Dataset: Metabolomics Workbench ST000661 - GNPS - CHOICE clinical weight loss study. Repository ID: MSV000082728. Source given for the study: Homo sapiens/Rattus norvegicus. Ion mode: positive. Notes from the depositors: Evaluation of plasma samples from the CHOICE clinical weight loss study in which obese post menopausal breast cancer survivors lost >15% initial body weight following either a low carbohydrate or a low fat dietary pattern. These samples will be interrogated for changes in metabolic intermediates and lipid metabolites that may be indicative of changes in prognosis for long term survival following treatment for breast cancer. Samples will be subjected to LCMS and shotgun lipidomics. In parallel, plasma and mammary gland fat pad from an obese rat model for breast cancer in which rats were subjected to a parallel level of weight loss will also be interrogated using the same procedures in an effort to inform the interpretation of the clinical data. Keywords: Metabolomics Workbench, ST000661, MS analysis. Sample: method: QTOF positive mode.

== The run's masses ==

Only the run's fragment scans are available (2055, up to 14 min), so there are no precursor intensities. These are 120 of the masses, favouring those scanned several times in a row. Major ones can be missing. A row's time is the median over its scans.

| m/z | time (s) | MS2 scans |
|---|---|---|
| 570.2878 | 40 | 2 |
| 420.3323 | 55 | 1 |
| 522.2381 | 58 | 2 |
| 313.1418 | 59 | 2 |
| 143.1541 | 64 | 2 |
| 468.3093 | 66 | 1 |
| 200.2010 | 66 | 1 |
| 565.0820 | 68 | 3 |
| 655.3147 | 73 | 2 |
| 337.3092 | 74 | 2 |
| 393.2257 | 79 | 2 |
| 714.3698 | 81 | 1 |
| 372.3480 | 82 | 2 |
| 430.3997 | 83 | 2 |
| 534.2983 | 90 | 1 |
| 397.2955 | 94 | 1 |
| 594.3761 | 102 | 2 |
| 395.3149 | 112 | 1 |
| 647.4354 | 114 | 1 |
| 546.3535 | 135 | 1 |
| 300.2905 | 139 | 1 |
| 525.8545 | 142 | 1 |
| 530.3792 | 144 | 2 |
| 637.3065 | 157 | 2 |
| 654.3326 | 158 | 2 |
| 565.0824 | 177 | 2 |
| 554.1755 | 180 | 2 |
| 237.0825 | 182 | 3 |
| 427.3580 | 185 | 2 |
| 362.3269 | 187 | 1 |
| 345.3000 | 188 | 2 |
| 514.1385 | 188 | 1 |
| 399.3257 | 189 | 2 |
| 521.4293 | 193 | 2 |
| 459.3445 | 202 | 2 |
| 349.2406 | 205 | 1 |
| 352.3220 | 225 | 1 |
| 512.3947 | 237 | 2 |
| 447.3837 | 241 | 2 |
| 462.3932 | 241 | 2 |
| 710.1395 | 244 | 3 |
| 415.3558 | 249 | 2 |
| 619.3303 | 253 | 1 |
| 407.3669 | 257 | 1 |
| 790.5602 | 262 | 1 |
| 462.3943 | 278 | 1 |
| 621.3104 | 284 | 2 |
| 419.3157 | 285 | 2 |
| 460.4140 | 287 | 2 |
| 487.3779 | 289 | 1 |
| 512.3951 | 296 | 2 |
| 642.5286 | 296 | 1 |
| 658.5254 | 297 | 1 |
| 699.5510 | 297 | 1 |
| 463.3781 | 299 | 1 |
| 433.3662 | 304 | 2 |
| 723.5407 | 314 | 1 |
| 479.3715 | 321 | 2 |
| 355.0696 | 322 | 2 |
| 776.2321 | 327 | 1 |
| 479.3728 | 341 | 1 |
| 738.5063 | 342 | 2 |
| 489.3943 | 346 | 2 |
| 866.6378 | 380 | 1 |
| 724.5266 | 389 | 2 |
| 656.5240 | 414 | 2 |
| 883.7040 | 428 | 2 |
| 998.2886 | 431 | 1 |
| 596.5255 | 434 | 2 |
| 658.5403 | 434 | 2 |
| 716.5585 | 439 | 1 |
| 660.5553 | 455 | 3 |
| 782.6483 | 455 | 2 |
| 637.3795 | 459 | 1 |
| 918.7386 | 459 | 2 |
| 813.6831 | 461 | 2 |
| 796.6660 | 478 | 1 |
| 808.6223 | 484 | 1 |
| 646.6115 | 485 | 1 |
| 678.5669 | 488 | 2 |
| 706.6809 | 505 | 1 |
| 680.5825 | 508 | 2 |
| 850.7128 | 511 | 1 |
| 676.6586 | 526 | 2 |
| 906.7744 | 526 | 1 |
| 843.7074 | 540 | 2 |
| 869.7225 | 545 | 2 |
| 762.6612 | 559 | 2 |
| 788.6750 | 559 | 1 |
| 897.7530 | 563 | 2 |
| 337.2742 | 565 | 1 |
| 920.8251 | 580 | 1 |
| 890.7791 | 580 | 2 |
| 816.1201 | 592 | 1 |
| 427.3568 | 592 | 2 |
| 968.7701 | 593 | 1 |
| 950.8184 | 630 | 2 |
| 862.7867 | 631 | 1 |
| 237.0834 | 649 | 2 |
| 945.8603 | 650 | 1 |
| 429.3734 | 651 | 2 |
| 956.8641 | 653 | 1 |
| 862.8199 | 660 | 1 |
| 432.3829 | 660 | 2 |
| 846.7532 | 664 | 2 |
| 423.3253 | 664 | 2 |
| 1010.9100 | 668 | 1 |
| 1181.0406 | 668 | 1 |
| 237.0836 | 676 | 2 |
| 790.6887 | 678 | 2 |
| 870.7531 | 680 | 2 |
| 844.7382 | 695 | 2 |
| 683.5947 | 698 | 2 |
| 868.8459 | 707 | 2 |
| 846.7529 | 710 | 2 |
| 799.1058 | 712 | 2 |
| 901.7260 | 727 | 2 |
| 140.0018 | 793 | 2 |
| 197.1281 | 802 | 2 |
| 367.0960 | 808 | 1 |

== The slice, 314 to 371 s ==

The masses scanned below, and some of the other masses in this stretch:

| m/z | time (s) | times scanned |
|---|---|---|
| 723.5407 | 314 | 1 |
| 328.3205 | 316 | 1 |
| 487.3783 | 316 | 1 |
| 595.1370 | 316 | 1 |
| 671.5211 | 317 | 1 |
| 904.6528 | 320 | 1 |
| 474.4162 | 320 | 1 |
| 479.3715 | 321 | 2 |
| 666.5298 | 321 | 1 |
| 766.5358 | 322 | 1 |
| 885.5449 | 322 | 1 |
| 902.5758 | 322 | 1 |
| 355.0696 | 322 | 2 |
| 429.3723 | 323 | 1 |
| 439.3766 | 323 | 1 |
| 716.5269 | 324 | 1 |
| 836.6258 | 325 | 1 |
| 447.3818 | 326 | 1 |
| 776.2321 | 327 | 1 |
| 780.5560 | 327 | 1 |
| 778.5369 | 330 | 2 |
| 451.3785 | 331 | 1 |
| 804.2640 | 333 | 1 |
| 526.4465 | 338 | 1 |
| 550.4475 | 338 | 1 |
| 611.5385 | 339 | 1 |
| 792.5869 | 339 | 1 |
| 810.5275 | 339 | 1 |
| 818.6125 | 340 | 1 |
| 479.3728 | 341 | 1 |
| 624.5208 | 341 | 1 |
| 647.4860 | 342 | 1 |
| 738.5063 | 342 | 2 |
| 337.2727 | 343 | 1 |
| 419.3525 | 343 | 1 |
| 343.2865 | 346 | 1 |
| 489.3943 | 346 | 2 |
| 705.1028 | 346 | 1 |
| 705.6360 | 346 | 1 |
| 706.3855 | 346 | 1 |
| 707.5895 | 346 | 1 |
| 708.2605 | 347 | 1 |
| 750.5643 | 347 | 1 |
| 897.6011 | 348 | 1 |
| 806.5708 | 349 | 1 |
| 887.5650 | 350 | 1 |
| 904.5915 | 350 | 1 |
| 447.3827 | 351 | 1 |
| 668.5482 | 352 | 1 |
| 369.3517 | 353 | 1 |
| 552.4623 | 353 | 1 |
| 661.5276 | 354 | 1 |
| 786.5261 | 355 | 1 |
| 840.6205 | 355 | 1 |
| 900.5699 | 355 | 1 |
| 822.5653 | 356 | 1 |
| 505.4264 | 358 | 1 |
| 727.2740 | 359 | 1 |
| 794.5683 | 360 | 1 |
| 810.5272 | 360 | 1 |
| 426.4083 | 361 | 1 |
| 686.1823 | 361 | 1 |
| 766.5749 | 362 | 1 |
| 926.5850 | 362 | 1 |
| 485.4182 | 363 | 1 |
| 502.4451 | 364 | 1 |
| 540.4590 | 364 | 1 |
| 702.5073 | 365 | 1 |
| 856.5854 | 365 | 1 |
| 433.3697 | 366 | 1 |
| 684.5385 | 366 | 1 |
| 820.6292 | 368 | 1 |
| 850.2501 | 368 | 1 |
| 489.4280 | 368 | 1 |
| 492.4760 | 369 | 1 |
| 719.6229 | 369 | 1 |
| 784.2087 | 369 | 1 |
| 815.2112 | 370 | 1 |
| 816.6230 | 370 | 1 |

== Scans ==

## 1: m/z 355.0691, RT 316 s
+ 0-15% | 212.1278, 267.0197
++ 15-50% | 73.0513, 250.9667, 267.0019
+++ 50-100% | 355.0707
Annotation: Likely siloxane background ion. (p = 0.95)

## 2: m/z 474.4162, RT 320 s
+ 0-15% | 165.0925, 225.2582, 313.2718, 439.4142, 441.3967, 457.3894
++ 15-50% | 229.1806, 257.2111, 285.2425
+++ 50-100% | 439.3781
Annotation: DG 24:0, C27H52O5, [M+NH4]+; diacylglycerol by its class-specific fragments.
Assigned peaks: 225.2582: C16H33+ | 229.1806: C13H25O3+ | 257.2111: C15H29O3+ | 285.2425: C17H33O3+ | 439.3781: C27H51O4+ (loss of H2O + NH3) | 457.3894: C27H53O5+ (loss of NH3)

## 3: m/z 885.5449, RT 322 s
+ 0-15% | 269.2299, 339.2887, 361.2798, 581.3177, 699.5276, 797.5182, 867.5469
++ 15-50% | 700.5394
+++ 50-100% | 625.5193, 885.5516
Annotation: C47H82O13P+; most likely C47H81O13P as [M+H]+. No structure assigned. (p = 0.99). Class: Glycerophospholipids.
Assigned peaks: 339.2887: C21H39O3+ | 885.5516: precursor

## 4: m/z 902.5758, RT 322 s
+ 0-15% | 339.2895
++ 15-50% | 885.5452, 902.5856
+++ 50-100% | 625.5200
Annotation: phosphatidylinositol; PI 38:5; C47H81O13P; [M+NH4]+.
Assigned peaks: 339.2895: C21H39O3+ | 902.5856: precursor

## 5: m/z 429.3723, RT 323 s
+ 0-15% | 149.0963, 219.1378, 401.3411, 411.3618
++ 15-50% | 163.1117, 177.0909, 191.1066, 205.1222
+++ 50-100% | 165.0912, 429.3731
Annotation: Ion formula C29H49O2+; adduct and structure open. (p = 0.99). Class: Prenol lipids.
Assigned peaks: 149.0963: C10H13O+ | 163.1117: C11H15O+ | 165.0912: C10H13O2+ | 177.0909: C11H13O2+ | 191.1066: C12H15O2+ | 205.1222: C13H17O2+ | 219.1378: C14H19O2+ | 401.3411: C27H45O2+ (loss of C2H4) | 411.3618: C29H47O+ (loss of H2O) | 429.3731: precursor

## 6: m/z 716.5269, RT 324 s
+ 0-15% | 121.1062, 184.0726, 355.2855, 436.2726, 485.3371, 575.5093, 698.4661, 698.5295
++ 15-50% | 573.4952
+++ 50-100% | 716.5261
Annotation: Precursor loses C2H8NO4P to 575.5093. Formula: undetermined. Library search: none.

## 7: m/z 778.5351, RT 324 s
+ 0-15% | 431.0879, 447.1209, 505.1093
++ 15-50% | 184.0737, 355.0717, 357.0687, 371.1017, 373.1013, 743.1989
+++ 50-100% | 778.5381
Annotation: Level 3: PC 36:6 | C44H76NO8P | [M+H]+.
Assigned peaks: 184.0737: C5H15NO4P+ | 778.5381: precursor

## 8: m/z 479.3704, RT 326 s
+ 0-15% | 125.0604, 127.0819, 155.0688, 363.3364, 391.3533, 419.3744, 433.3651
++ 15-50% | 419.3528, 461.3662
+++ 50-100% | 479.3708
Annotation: Elutes with scan 2, and together they fit one molecule, C27H52O5, as [M+NH4]+ there and [M+Na]+ here. So this ion is probably C27H52NaO5+.
Assigned peaks: 125.0604: C7H9O2+ | 155.0688: C6H12NaO3+ | 419.3528: C27H47O3+ | 419.3744: C24H51O5+ (loss of C3HNa) | 433.3651: C26H50NaO3+ (loss of CH2O2) | 479.3708: precursor

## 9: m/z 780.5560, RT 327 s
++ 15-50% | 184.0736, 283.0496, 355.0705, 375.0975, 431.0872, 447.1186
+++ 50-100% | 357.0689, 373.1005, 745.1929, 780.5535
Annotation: PC 36:5, C44H78NO8P, [M+H]+; phosphatidylcholine by its class-specific fragments.
Assigned peaks: 184.0736: C5H15NO4P+ | 780.5535: precursor

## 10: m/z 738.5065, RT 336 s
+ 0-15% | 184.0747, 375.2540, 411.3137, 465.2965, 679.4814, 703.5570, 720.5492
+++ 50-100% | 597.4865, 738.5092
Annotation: Ion formula C41H73NO8P+; adduct and structure open.

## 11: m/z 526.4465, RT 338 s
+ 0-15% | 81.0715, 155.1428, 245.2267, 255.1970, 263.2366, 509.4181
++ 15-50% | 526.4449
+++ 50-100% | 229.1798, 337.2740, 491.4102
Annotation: [M+NH4]+ of DG 10:0_18:2, C31H56O5 (rule-based lipid annotation).
Assigned peaks: 155.1428: C10H19O+ | 229.1798: C13H25O3+ | 263.2366: C18H31O+ | 337.2740: C21H37O3+ | 491.4102: C31H55O4+ (loss of H2O + NH3) | 526.4449: precursor

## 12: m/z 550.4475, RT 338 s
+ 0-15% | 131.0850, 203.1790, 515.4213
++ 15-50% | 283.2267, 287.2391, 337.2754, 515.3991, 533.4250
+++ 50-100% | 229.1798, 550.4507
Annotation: Tentative composition C33H60NO5+.
Assigned peaks: 131.0850: C10H11+ | 203.1790: C15H23+ | 229.1798: C13H25O3+ | 283.2267: C17H31O3+ | 337.2754: C21H37O3+ | 550.4507: precursor

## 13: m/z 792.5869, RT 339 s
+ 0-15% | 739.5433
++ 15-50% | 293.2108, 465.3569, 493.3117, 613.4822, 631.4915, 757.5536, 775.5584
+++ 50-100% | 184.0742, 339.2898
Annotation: Level 3: PC O-38:6 | C46H82NO7P | [M+H]+.
Assigned peaks: 184.0742: C5H15NO4P+ | 293.2108: C18H29O3+ | 339.2898: C21H39O3+ | 739.5433: C46H76O5P+ (loss of 2 H2O + NH3) | 757.5536: C46H78O6P+ (loss of H2O + NH3)

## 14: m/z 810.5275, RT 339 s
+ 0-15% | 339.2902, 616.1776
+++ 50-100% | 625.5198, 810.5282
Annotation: Ion formula C44H77NO10P+; adduct and structure open. (p = 0.97). Class: Glycerophospholipids.
Assigned peaks: 339.2902: C21H39O3+ | 810.5282: precursor

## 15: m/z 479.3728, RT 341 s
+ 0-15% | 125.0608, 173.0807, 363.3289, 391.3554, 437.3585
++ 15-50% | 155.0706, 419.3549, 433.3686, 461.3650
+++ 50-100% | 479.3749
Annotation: C29H51O5+; most likely C29H50O5 as [M+H]+. No structure assigned. (p = 0.80).
Assigned peaks: 125.0608: C7H9O2+ | 155.0706: C8H11O3+ | 173.0807: C8H13O4+ | 419.3549: C27H47O3+ (loss of C2H4O2) | 433.3686: C28H49O3+ (loss of CH2O2) | 461.3650: C29H49O4+ (loss of H2O) | 479.3749: precursor

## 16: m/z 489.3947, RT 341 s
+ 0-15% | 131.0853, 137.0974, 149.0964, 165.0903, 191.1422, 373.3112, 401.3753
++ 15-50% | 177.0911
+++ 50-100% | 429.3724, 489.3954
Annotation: Ion formula C31H53O4+; adduct and structure open. (p = 0.98).
Assigned peaks: 131.0853: C10H11+ | 137.0974: C9H13O+ | 149.0964: C10H13O+ | 177.0911: C11H13O2+ | 373.3112: C25H41O2+ | 429.3724: C29H49O2+ (loss of C2H4O2) | 489.3954: precursor

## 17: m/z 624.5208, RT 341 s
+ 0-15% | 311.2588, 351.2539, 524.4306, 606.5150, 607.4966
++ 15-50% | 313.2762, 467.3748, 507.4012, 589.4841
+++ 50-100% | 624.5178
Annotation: Tentative composition C37H70NO6+. This scan alone may not settle the call. (p = 0.88).
Assigned peaks: 311.2588: C19H35O3+ | 313.2762: C22H35N+• | 351.2539: C21H35O4+ | 467.3748: C28H51O5+ | 524.4306: C31H58NO5+ | 589.4841: C37H65O5+ (loss of H2O + NH3) | 607.4966: C37H67O6+ (loss of NH3) | 624.5178: precursor

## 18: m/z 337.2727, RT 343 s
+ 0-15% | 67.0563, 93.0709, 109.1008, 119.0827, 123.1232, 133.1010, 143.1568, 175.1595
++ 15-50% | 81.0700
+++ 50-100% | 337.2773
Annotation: Small ions: 133.1010 C10H13+, 109.1008 C8H13+, 93.0709 C7H9+, 81.0700 C6H9+. Formula: undetermined. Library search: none.

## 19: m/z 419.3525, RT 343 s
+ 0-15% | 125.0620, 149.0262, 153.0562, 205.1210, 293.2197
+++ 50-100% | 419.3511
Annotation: Tentative composition C27H47O3+. May be an in-source fragment.

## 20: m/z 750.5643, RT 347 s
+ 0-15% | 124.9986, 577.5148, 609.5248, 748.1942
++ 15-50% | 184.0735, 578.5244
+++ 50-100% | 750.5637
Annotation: Lipid PS O-34:0 (C40H80NO9P, [M+H]+); chains and positions are not fixed. (p = 0.94).
Assigned peaks: 184.0735: C5H15NO4P+ | 750.5637: precursor

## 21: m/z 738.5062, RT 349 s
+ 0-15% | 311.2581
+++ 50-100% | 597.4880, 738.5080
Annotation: phosphatidylethanolamine; PE 36:5; C41H72NO8P; [M+H]+.
Assigned peaks: 311.2581: C19H35O3+ | 597.4880: C39H65O4+ | 738.5080: precursor

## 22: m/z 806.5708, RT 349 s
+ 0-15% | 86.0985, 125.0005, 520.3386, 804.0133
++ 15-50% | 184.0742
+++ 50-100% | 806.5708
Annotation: Level 3: PC 38:6 | C46H80NO8P | [M+H]+.
Assigned peaks: 125.0005: C2H6O4P+ | 184.0742: C5H15NO4P+ | 806.5708: precursor

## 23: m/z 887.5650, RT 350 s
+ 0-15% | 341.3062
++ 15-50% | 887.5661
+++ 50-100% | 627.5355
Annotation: C47H84O13P+; most likely C47H83O13P as [M+H]+. No structure assigned. (p = 1.00). Class: Glycerophospholipids.
Assigned peaks: 341.3062: C21H41O3+ | 627.5355: C41H71O4+ | 887.5661: precursor

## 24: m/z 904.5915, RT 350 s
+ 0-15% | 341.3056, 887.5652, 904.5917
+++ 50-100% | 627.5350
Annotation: Comes out with scan 23, and the two masses fit one molecule, C47H83O13P, as [M+H]+ there and [M+NH4]+ here. The ion is then C47H87NO13P+.
Assigned peaks: 341.3056: C21H41O3+ | 627.5350: C41H71O4+ | 887.5652: C47H84O13P+ (loss of NH3) | 904.5917: precursor

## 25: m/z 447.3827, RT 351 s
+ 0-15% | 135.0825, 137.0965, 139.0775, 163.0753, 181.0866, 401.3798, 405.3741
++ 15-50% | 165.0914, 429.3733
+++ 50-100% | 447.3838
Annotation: C29H51O3+; most likely C29H50O3 as [M+H]+. No structure assigned. (p = 0.85). Class: Prenol lipids.
Assigned peaks: 137.0965: C9H13O+ | 163.0753: C10H11O2+ | 165.0914: C10H13O2+ | 181.0866: C10H13O3+ | 401.3798: C28H49O+ (loss of CH2O2) | 405.3741: C27H49O2+ (loss of C2H2O) | 429.3733: C29H49O2+ (loss of H2O) | 447.3838: precursor
Chance of each structure for C29H50O3 [M+H]+: Tocopherylquinone, CC1=C(C)C(=O)C(CCC(C)(O)CCCC(C)CCCC(C)CCCC(C)C)=C(C)C1=O: 0.50 | CC1=C(C)C(=O)C2(CCC(C)CCCC(C)CCCC(C)CCCC(C)C)OC2(C)C1=O: 0.06 | CC1=C(C)C2=C(CCC(C)(CCCC(C)CCCC(C)CCCC(C)C)O2)C(C)(O)C1=O: 0.06 | Cc1c(O)c(C)c2c(c1CO)OC(C)(CCCC(C)CCCC(C)CCCC(C)C)CC2: 0.05 | CC1=C(C)C(C)(O)C(=O)C2=C1OC(C)(CCCC(C)CCCC(C)CCCC(C)C)CC2: 0.04 | none of these: 0.29

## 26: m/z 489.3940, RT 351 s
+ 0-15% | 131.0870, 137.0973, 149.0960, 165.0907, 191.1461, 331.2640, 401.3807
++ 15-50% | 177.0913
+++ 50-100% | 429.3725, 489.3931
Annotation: Ion formula C31H53O4+; adduct and structure open. (p = 0.98).
Assigned peaks: 137.0973: C9H13O+ | 149.0960: C10H13O+ | 165.0907: C10H13O2+ | 177.0913: C11H13O2+ | 331.2640: C22H35O2+ | 401.3807: C28H49O+ (loss of C3H4O3) | 429.3725: C29H49O2+ (loss of C2H4O2) | 489.3931: precursor

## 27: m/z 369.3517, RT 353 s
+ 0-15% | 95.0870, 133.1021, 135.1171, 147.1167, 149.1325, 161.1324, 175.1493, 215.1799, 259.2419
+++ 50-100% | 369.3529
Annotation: Ion formula C27H45+; adduct and structure open. (p = 1.00). Class: Steroids and steroid derivatives. May be an in-source fragment.
Assigned peaks: 133.1021: C10H13+ | 135.1171: C10H15+ | 147.1167: C11H15+ | 149.1325: C11H17+ | 161.1324: C12H17+ | 175.1493: C13H19+ | 215.1799: C16H23+ | 259.2419: C19H31+ | 369.3529: precursor

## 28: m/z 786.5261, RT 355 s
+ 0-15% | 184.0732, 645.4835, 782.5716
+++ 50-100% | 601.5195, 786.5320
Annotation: Level 3: PS 36:3 | C42H76NO10P | [M+H]+.
Assigned peaks: 601.5195: C39H69O4+ | 786.5320: precursor

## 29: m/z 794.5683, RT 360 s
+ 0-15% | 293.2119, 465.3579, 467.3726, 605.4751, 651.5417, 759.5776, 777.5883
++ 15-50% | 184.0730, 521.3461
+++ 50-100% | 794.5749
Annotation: Ion formula C45H81NO8P+; adduct and structure open.

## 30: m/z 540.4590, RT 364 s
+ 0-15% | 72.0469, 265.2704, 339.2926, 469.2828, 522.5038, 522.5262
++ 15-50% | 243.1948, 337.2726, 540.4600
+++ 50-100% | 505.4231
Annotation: [M+NH4]+ of DG 11:0_18:2, C32H58O5 (rule-based lipid annotation). Double-bond positions are not determined.
Assigned peaks: 243.1948: C14H27O3+ | 540.4600: precursor

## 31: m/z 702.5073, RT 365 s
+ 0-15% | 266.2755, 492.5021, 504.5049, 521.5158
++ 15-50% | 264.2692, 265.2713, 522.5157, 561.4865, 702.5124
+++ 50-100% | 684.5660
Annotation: Lipid: PE 33:2 (C38H72NO8P, [M+H]+).
Assigned peaks: 264.2692: C18H34N+ | 561.4865: C36H65O4+ | 702.5124: precursor

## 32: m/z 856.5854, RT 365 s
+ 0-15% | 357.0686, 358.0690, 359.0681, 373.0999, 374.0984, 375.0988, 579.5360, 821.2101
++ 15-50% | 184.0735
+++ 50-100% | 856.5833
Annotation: Lipid: PC 42:9 (C50H82NO8P, [M+H]+).
Assigned peaks: 184.0735: C5H15NO4P+ | 357.0686: C22H14O3P+ | 358.0690: C14H17NO8P+ | 359.0681: C18H16O6P+ | 373.0999: C23H18O3P+ | 375.0988: C19H20O6P+ | 579.5360: C37H71O4+ | 856.5833: precursor

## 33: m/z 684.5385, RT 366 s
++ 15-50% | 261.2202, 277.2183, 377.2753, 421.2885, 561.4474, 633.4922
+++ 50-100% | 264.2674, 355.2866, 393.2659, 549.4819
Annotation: Fragments are those of a hexosylceramide. Mass fits HexCer 18:1;O2/15:1, C39H73NO8, as [M+H]+.
Assigned peaks: 355.2866: C21H39O4+

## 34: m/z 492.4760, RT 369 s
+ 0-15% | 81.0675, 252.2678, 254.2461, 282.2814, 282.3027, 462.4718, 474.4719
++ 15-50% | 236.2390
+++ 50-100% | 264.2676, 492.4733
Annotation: Cer 32:1;O2, C32H63NO3, [M+H-H2O]+; ceramide by its class-specific fragments.
Assigned peaks: 236.2390: C16H30N+ | 252.2678: C17H34N+ | 492.4733: precursor

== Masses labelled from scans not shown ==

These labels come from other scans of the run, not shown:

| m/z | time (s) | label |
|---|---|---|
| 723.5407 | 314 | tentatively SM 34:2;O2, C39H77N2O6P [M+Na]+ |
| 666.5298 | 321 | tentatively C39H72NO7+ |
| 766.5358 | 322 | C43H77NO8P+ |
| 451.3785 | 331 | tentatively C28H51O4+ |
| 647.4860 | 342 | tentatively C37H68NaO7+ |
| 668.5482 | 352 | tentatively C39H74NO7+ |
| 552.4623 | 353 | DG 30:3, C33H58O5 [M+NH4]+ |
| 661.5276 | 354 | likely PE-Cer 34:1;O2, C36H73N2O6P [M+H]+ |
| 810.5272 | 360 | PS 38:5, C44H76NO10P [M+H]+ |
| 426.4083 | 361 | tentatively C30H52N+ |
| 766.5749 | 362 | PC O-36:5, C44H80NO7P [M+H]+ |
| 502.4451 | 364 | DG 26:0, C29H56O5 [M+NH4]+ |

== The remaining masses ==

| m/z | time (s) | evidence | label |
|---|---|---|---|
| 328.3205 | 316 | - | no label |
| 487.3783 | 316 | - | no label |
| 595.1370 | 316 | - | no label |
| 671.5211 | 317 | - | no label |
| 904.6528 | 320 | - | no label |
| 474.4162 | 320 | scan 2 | DG 24:0, C27H52O5 [M+NH4]+ |
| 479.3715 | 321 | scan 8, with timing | probably [M+Na]+ of the molecule that gives 474.4162 (DG 24:0) |
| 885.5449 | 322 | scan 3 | probably C47H81O13P [M+H]+ |
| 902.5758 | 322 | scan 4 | PI 38:5, C47H81O13P [M+NH4]+ |
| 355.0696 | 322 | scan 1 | probably a siloxane background ion |
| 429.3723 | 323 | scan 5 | C29H49O2+ |
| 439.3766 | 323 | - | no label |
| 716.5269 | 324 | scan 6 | no label |
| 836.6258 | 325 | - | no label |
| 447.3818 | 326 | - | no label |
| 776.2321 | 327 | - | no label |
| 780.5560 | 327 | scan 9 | PC 36:5, C44H78NO8P [M+H]+ |
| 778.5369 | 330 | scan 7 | PC 36:6, C44H76NO8P [M+H]+ |
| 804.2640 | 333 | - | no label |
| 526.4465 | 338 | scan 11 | DG 10:0_18:2, C31H56O5 [M+NH4]+ |
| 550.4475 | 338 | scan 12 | tentatively C33H60NO5+ |
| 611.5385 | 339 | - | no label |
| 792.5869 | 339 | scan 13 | PC O-38:6, C46H82NO7P [M+H]+ |
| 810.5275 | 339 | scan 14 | C44H77NO10P+ |
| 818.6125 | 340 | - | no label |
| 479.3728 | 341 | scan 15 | probably C29H50O5 [M+H]+ |
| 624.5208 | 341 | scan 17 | tentatively C37H70NO6+ |
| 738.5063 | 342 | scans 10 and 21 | PE 36:5, C41H72NO8P [M+H]+ |
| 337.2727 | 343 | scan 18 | no label |
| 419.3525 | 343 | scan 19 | tentatively C27H47O3+ |
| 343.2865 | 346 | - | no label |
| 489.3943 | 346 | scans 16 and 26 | C31H53O4+ |
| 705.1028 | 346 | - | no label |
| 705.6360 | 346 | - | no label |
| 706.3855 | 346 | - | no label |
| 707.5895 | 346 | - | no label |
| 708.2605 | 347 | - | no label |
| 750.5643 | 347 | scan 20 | PS O-34:0, C40H80NO9P [M+H]+ |
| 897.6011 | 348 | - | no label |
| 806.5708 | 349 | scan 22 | PC 38:6, C46H80NO8P [M+H]+ |
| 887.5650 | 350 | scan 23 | probably C47H83O13P [M+H]+ |
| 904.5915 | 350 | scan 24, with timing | probably [M+NH4]+ of the molecule that gives 887.5650 (C47H83O13P) |
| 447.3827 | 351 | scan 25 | probably C29H50O3 [M+H]+ |
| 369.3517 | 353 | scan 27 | C27H45+ |
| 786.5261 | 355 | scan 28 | PS 36:3, C42H76NO10P [M+H]+ |
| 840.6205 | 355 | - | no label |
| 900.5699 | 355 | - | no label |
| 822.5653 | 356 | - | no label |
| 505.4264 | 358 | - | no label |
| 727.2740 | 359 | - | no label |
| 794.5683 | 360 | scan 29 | probably C45H81NO8P+ |
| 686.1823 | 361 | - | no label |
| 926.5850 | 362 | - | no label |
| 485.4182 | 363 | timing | probably [M+H]+ of the molecule that gives 502.4451 (DG 26:0) |
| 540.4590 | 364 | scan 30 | DG 11:0_18:2, C32H58O5 [M+NH4]+ |
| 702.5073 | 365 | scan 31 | PE 33:2, C38H72NO8P [M+H]+ |
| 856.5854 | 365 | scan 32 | PC 42:9, C50H82NO8P [M+H]+ |
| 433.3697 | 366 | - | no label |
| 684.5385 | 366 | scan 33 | HexCer 18:1;O2/15:1, C39H73NO8 [M+H]+ |
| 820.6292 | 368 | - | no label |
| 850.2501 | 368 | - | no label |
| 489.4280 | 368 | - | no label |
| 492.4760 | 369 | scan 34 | Cer 32:1;O2, C32H63NO3 [M+H-H2O]+ |
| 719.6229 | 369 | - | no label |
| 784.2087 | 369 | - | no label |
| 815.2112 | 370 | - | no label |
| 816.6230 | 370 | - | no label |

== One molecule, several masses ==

- At 320 s, 2 masses probably come from one molecule, DG 24:0 (C27H52O5): 474.4162 [M+NH4]+ and 479.3715 [M+Na]+.
- At 350 s, 2 masses probably come from one molecule, C47H83O13P: 887.5650 [M+H]+ and 904.5915 [M+NH4]+.
- At 364 s, 2 masses probably come from one molecule, DG 26:0 (C29H56O5): 502.4451 [M+NH4]+ and 485.4182 [M+H]+.